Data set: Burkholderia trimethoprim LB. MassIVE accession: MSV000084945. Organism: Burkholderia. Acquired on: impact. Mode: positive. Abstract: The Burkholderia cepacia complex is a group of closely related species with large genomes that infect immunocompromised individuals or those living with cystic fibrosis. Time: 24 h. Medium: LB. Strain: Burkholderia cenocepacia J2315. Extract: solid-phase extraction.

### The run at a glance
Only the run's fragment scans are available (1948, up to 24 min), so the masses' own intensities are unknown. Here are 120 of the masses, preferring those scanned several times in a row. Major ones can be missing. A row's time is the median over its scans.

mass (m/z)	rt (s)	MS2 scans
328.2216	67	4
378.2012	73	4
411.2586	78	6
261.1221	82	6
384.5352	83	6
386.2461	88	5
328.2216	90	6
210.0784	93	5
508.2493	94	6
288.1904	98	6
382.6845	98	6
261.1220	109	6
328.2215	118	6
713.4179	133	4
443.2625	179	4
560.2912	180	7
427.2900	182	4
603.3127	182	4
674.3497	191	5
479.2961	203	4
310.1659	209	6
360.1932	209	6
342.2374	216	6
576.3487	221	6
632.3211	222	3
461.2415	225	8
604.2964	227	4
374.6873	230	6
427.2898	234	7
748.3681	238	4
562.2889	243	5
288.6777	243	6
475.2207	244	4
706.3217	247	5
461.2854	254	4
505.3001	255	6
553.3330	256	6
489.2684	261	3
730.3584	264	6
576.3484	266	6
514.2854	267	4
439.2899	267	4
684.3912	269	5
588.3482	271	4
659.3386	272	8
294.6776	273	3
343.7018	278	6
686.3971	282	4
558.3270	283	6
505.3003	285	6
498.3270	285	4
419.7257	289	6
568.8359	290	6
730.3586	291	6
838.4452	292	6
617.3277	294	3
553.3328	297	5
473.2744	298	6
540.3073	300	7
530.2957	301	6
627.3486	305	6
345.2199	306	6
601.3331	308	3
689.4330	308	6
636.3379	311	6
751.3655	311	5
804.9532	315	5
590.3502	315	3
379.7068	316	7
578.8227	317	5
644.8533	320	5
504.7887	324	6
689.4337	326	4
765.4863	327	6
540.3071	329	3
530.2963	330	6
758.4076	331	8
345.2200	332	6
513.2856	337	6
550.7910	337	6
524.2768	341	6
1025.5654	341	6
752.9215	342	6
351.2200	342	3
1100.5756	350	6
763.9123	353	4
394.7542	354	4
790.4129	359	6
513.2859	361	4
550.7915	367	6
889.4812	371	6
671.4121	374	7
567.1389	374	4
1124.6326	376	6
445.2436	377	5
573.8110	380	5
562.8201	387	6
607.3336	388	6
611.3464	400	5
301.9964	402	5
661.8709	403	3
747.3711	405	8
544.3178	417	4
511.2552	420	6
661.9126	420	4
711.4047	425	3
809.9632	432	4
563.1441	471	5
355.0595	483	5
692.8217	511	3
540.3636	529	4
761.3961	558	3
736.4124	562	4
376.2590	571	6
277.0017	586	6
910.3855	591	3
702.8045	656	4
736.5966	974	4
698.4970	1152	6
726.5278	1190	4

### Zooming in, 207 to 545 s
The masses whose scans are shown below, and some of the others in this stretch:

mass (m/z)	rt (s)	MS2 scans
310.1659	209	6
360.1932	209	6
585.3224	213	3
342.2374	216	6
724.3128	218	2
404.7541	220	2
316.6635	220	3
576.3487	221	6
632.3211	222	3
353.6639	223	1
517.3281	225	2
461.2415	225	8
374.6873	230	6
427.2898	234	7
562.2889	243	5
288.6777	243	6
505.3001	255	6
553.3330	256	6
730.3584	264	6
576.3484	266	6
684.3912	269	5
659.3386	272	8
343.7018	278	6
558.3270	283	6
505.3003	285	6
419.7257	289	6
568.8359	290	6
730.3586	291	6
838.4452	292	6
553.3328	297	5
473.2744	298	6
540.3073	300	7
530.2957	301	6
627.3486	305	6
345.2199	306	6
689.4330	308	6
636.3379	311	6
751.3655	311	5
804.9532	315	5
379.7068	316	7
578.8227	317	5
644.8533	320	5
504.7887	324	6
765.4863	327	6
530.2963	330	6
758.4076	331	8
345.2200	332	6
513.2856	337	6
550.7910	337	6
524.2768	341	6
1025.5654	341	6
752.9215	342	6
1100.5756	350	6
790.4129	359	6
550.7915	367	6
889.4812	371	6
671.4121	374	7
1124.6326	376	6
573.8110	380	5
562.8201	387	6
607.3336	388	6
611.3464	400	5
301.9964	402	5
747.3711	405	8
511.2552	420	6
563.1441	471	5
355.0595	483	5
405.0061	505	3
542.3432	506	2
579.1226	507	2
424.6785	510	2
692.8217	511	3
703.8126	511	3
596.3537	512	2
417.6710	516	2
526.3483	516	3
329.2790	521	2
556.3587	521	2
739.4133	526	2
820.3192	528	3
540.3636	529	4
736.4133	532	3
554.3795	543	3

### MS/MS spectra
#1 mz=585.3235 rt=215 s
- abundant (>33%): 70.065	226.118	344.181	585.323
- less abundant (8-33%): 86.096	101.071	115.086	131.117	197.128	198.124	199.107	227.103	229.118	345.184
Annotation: [M+H]+ of C26H44N6O9; a weak lead is CC(C)CC(NC(=O)C(CCC(N)=O)NC(=O)C1CCCN1C(=O)C(N)C(C)C)C(=O)NC(CCC(=O)O)C(=O)O or something close to it.
Peak formulas, by exact mass: 70.065 C4H8N+ | 86.096 C5H12N+ | 101.071 C4H9N2O+ | 115.086 C5H11N2O+ | 131.117 C6H15N2O+ | 197.128 C10H17N2O2+ | 198.124 C9H16N3O2+ | 199.107 C9H15N2O3+ | 226.118 C10H16N3O3+ | 344.181 C15H26N3O6+ | 585.323 precursor

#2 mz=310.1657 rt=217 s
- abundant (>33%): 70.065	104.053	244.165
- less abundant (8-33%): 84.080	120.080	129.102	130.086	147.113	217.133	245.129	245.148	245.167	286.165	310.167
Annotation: Low-mass fragments fit 84.080 C5H10N+, 70.065 C4H8N+. Commonly read as 84.080 (lysine or pipecolate immonium), 70.065 (proline immonium), though other structures fit.

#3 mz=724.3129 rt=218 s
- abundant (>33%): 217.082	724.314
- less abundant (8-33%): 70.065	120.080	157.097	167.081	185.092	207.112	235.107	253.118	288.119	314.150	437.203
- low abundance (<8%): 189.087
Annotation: Likely formula C31H45N7O13 ([M+H]+, ion C31H46N7O13+).
Peak formulas, by exact mass: 70.065 C4H8N+ | 157.097 C7H13N2O2+ | 167.081 C8H11N2O2+ | 185.092 C8H13N2O3+ | 207.112 C11H15N2O2+ | 235.107 C12H15N2O3+ | 314.150 C17H20N3O3+ | 724.314 precursor

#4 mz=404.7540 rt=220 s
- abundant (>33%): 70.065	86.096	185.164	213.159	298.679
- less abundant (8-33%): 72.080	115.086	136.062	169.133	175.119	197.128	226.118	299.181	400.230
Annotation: Low-mass fragments fit 115.086 C5H11N2O+, 86.096 C5H12N+, 72.080 C4H10N+, 70.065 C4H8N+. Commonly read as 86.096 (leucine or isoleucine immonium), 70.065 (proline immonium), though other structures fit.

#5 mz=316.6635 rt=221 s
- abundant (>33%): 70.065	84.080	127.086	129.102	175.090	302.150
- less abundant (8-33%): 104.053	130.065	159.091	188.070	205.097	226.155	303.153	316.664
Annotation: Low-mass fragments fit 84.080 C5H10N+, 70.065 C4H8N+. Commonly read as 84.080 (lysine or pipecolate immonium), 70.065 (proline immonium), though other structures fit.

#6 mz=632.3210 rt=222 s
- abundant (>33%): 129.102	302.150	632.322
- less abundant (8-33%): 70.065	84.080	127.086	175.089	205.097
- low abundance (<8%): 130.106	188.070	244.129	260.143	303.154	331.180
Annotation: Likely CSCCC(NC(=O)C(C)N)C(=O)NC(CCCCN)C(=O)N1CCCC1C(=O)NC(Cc1c[nH]c2ccccc12)C(=O)O or a close isomer (C30H45N7O6S, [M+H]+). Class: Polypeptides.
Peak formulas, by exact mass: 70.065 C4H8N+ | 84.080 C5H10N+ | 127.086 C6H11N2O+ | 129.102 C6H13N2O+ | 175.089 C7H15N2OS+ | 205.097 C11H13N2O2+ | 632.322 precursor

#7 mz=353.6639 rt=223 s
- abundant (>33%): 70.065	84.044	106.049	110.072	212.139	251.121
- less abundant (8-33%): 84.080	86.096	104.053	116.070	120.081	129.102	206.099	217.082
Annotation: Low-mass fragments fit 116.070 C5H10NO2+, 106.049 C3H8NO3+, 86.096 C5H12N+, 84.080 C5H10N+, 84.044 C4H6NO+, 70.065 C4H8N+. Commonly read as 86.096 (leucine or isoleucine immonium), 84.080 (lysine or pipecolate immonium), 84.044 (glutamate or glutamine fragment), though other structures fit.

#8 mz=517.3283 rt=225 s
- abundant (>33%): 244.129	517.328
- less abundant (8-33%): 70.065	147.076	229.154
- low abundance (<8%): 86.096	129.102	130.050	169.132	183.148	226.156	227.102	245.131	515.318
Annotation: Tentative formulas, best first: C26H49N2O6S+, score 0.13. Low-mass fragments fit 130.050 C5H8NO3+, 86.096 C5H12N+, 70.065 C4H8N+. Commonly read as 86.096 (leucine or isoleucine immonium), 70.065 (proline immonium), though other structures fit.

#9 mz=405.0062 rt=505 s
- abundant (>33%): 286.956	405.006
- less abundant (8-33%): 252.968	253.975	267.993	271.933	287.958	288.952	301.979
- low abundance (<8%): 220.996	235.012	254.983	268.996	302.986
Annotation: Likely inorganic or metal-containing ion.

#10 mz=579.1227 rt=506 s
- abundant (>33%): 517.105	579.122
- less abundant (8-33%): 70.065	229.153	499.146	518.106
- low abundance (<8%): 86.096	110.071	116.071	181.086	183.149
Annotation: Tentative formulas, best first: C28H23N2O12+, score 0.09. Low-mass fragments fit 116.071 C5H10NO2+, 86.096 C5H12N+, 70.065 C4H8N+. Commonly read as 70.065 (proline immonium), though other structures fit.

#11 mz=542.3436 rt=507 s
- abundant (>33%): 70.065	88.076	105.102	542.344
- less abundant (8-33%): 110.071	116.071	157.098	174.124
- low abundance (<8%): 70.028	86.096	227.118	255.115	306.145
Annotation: Tentative formulas, best first: C27H48N3O8+, score 0.11. Low-mass fragments fit 116.071 C5H10NO2+, 105.102 C4H13N2O+, 88.076 C4H10NO+, 86.096 C5H12N+, 70.065 C4H8N+, 70.028 C3H4NO+. Commonly read as 70.065 (proline immonium), though other structures fit.

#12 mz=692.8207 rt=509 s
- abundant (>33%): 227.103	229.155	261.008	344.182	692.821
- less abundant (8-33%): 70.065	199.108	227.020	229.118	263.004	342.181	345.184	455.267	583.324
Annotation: Low-mass fragments fit 70.065 C4H8N+. Commonly read as 70.065 (proline immonium), though other structures fit.

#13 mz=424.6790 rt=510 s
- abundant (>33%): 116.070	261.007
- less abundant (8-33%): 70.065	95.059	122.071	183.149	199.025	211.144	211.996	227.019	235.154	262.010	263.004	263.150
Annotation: Low-mass fragments fit 116.070 C5H10NO2+, 70.065 C4H8N+.

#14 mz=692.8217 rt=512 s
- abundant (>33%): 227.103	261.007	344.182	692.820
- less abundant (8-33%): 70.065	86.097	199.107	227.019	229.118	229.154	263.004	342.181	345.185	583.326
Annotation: Low-mass fragments fit 86.097 C5H12N+, 70.065 C4H8N+. Commonly read as 70.065 (proline immonium), though other structures fit.

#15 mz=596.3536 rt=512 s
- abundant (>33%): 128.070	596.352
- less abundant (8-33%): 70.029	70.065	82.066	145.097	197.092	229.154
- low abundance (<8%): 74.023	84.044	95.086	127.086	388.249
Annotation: Low-mass fragments fit 95.086 C7H11+, 84.044 C4H6NO+, 82.066 C5H8N+, 74.023 C2H4NO2+, 70.065 C4H8N+, 70.029 C3H4NO+. Commonly read as 70.065 (proline immonium), though other structures fit.

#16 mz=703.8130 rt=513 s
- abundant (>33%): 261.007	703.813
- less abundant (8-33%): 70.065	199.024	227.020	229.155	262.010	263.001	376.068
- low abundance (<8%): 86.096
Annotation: Low-mass fragments fit 86.096 C5H12N+, 70.065 C4H8N+.

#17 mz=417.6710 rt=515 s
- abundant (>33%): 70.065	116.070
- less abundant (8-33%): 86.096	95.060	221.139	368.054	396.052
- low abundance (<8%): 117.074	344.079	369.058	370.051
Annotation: Low-mass fragments fit 116.070 C5H10NO2+, 95.060 C5H7N2+, 86.096 C5H12N+, 70.065 C4H8N+. Commonly read as 70.065 (proline immonium), though other structures fit.

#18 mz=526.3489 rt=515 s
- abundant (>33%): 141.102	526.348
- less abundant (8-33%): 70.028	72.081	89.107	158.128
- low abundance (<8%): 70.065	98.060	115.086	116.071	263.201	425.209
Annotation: Tentative formulas, best first: C27H48N3O7+, score 0.11. Low-mass fragments fit 116.071 C5H10NO2+, 115.086 C5H11N2O+, 89.107 C4H13N2+, 72.081 C4H10N+, 70.065 C4H8N+, 70.028 C3H4NO+. Commonly read as 70.065 (proline immonium), though other structures fit.

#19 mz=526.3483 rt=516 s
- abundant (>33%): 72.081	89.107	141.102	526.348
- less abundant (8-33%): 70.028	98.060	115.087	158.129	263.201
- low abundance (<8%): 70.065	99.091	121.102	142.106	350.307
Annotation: Tentative formulas, best first: C27H48N3O7+, score 0.17. Low-mass fragments fit 121.102 C9H13+, 115.087 C5H11N2O+, 99.091 C5H11N2+, 89.107 C4H13N2+, 72.081 C4H10N+, 70.065 C4H8N+, 70.028 C3H4NO+.

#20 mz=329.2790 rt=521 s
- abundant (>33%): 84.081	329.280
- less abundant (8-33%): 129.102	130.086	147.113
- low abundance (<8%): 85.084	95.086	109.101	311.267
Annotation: [M+H]+ of C18H36N2O3; a weak lead is Lauroyl Lysine, CCCCCCCCCCCC(=O)NCCCCC(N)C(=O)O or something close to it. Class: Carboxylic acids and derivatives.
Peak formulas, by exact mass: 84.081 C5H10N+ | 95.086 C7H11+ | 129.102 C6H13N2O+ | 130.086 C6H12NO2+ | 147.113 C6H15N2O2+ | 329.280 precursor

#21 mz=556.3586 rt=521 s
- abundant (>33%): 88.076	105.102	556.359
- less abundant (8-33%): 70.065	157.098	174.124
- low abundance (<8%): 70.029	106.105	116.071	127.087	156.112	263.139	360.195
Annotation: Low-mass fragments fit 116.071 C5H10NO2+, 105.102 C4H13N2O+, 88.076 C4H10NO+, 70.065 C4H8N+, 70.029 C3H4NO+. Commonly read as 70.065 (proline immonium), though other structures fit.

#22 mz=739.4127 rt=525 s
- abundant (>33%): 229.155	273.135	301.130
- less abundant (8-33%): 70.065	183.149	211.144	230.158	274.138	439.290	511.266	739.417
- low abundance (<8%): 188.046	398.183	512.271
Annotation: Likely formula C37H54N8O8 ([M+H]+, ion C37H55N8O8+). Class: Carboxylic acids and derivatives.
Peak formulas, by exact mass: 70.065 C4H8N+ | 188.046 C9H6N3O2+ | 211.144 C11H19N2O2+ | 273.135 C14H17N4O2+ | 739.417 precursor

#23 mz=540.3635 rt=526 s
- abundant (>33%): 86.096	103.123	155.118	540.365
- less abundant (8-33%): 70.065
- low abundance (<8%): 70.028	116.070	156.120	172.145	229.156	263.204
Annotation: Tentative formulas, best first: C28H50N3O7+, score 0.29. Low-mass fragments fit 116.070 C5H10NO2+, 103.123 C5H15N2+, 86.096 C5H12N+, 70.065 C4H8N+, 70.028 C3H4NO+. Commonly read as 86.096 (leucine or isoleucine immonium), 70.065 (proline immonium), though other structures fit.

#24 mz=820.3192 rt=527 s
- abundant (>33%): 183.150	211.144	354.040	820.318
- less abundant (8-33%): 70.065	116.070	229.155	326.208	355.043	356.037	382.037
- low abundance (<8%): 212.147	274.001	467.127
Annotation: Low-mass fragments fit 116.070 C5H10NO2+, 70.065 C4H8N+.

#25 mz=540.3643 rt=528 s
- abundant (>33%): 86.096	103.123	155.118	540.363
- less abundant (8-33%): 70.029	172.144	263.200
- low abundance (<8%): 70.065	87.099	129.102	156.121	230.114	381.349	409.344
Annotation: Tentative formulas, best first: C28H50N3O7+, score 0.13. Low-mass fragments fit 103.123 C5H15N2+, 86.096 C5H12N+, 70.065 C4H8N+, 70.029 C3H4NO+. Commonly read as 86.096 (leucine or isoleucine immonium), though other structures fit.

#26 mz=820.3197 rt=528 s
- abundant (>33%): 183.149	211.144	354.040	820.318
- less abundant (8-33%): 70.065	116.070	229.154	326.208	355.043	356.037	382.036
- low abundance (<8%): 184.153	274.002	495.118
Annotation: Low-mass fragments fit 116.070 C5H10NO2+, 70.065 C4H8N+.

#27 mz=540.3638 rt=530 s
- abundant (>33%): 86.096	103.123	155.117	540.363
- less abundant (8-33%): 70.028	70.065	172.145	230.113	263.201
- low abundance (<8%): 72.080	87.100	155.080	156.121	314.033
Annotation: Tentative formulas, best first: C28H50N3O7+, score 0.25. Low-mass fragments fit 103.123 C5H15N2+, 86.096 C5H12N+, 72.080 C4H10N+, 70.065 C4H8N+, 70.028 C3H4NO+. Commonly read as 86.096 (leucine or isoleucine immonium), 70.065 (proline immonium), though other structures fit.

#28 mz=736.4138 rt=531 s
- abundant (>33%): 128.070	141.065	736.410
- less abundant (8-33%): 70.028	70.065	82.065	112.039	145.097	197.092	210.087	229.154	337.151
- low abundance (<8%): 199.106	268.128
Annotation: Low-mass fragments fit 112.039 C5H6NO2+, 82.065 C5H8N+, 70.065 C4H8N+, 70.028 C3H4NO+. Commonly read as 70.065 (proline immonium), though other structures fit.

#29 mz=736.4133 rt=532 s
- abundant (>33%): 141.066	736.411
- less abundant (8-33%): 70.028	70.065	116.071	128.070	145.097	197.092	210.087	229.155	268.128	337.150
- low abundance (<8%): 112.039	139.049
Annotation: Low-mass fragments fit 116.071 C5H10NO2+, 70.065 C4H8N+, 70.028 C3H4NO+. Commonly read as 70.065 (proline immonium), though other structures fit.

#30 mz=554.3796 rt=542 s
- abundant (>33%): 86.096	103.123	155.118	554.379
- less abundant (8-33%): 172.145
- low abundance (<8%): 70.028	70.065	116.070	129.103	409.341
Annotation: Tentative formulas, best first: C29H52N3O7+, score 0.18. Low-mass fragments fit 129.103 C6H13N2O+, 116.070 C5H10NO2+, 103.123 C5H15N2+, 86.096 C5H12N+, 70.065 C4H8N+, 70.028 C3H4NO+. Commonly read as 86.096 (leucine or isoleucine immonium), though other structures fit.

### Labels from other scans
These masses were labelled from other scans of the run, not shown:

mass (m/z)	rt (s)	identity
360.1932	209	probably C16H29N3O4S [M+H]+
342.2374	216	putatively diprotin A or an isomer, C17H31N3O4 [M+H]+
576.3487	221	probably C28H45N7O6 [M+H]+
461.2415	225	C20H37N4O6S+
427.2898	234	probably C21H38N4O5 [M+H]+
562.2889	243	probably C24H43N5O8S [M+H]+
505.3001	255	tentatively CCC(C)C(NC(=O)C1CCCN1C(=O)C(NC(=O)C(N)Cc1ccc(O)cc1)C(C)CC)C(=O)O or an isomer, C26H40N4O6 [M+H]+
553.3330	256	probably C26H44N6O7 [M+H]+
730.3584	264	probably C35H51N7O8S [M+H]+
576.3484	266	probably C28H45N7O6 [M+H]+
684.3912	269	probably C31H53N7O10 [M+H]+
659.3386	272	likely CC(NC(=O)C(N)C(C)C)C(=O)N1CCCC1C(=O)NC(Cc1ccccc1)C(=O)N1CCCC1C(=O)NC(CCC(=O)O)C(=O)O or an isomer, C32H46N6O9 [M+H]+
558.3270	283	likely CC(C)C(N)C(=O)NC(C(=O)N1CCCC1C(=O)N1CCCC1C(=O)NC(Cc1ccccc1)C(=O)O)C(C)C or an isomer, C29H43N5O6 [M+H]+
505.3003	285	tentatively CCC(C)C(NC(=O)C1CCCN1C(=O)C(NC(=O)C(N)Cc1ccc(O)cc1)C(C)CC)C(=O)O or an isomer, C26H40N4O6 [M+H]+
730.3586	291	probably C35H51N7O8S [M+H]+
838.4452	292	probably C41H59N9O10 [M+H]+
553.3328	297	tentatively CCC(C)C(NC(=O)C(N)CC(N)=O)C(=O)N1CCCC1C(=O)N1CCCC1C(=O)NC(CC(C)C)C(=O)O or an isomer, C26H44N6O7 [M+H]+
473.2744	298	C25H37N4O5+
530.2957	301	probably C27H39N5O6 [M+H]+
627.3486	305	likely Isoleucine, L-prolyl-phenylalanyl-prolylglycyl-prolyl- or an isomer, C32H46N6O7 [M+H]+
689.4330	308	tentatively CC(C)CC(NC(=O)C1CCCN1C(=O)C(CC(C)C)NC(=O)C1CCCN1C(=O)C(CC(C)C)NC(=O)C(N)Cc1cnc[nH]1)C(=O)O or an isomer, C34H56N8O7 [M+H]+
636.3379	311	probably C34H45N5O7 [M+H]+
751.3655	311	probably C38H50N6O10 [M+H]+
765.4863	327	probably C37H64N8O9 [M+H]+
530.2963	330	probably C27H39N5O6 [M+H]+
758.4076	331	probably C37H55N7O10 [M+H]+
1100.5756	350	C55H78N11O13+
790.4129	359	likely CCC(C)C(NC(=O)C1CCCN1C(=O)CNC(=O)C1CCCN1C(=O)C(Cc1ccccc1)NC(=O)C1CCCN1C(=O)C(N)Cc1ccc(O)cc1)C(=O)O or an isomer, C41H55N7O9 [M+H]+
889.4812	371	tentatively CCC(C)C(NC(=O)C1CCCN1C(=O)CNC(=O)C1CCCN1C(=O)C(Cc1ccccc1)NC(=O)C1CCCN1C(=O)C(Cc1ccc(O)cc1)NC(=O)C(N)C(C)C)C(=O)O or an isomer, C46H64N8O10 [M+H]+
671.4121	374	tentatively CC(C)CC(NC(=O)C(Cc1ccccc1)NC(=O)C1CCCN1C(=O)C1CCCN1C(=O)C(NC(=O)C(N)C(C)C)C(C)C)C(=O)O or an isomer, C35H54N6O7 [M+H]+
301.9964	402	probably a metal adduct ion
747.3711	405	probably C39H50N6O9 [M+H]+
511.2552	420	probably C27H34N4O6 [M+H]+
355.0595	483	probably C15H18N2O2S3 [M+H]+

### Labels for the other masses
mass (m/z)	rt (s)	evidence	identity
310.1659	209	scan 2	unlabelled
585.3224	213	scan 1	tentatively CC(C)CC(NC(=O)C(CCC(N)=O)NC(=O)C1CCCN1C(=O)C(N)C(C)C)C(=O)NC(CCC(=O)O)C(=O)O or an isomer, C26H44N6O9 [M+H]+
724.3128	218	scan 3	probably C31H45N7O13 [M+H]+
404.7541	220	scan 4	unlabelled
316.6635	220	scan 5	unlabelled
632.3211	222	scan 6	likely CSCCC(NC(=O)C(C)N)C(=O)NC(CCCCN)C(=O)N1CCCC1C(=O)NC(Cc1c[nH]c2ccccc12)C(=O)O or an isomer, C30H45N7O6S [M+H]+
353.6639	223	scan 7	unlabelled
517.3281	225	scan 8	unlabelled
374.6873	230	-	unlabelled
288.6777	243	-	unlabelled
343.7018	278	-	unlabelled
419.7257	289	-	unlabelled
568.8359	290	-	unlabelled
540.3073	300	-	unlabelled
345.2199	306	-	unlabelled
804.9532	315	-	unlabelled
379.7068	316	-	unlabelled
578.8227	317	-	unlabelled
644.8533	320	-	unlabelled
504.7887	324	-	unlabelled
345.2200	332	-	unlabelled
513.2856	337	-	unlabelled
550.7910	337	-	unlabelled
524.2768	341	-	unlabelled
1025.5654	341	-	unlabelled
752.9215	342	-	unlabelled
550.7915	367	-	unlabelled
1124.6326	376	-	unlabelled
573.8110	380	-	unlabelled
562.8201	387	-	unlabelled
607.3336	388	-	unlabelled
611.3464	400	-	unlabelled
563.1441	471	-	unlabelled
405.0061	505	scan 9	probably an inorganic or metal-containing ion
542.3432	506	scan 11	unlabelled
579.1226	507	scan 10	unlabelled
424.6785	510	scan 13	unlabelled
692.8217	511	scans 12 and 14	unlabelled
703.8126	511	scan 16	unlabelled
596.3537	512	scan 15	unlabelled
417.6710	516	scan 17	unlabelled
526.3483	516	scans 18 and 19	unlabelled
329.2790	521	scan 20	tentatively Lauroyl Lysine or an isomer, C18H36N2O3 [M+H]+
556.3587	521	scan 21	unlabelled
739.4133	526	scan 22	probably C37H54N8O8 [M+H]+
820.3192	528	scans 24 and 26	unlabelled
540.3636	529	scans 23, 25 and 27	unlabelled
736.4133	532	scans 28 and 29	unlabelled
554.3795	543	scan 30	unlabelled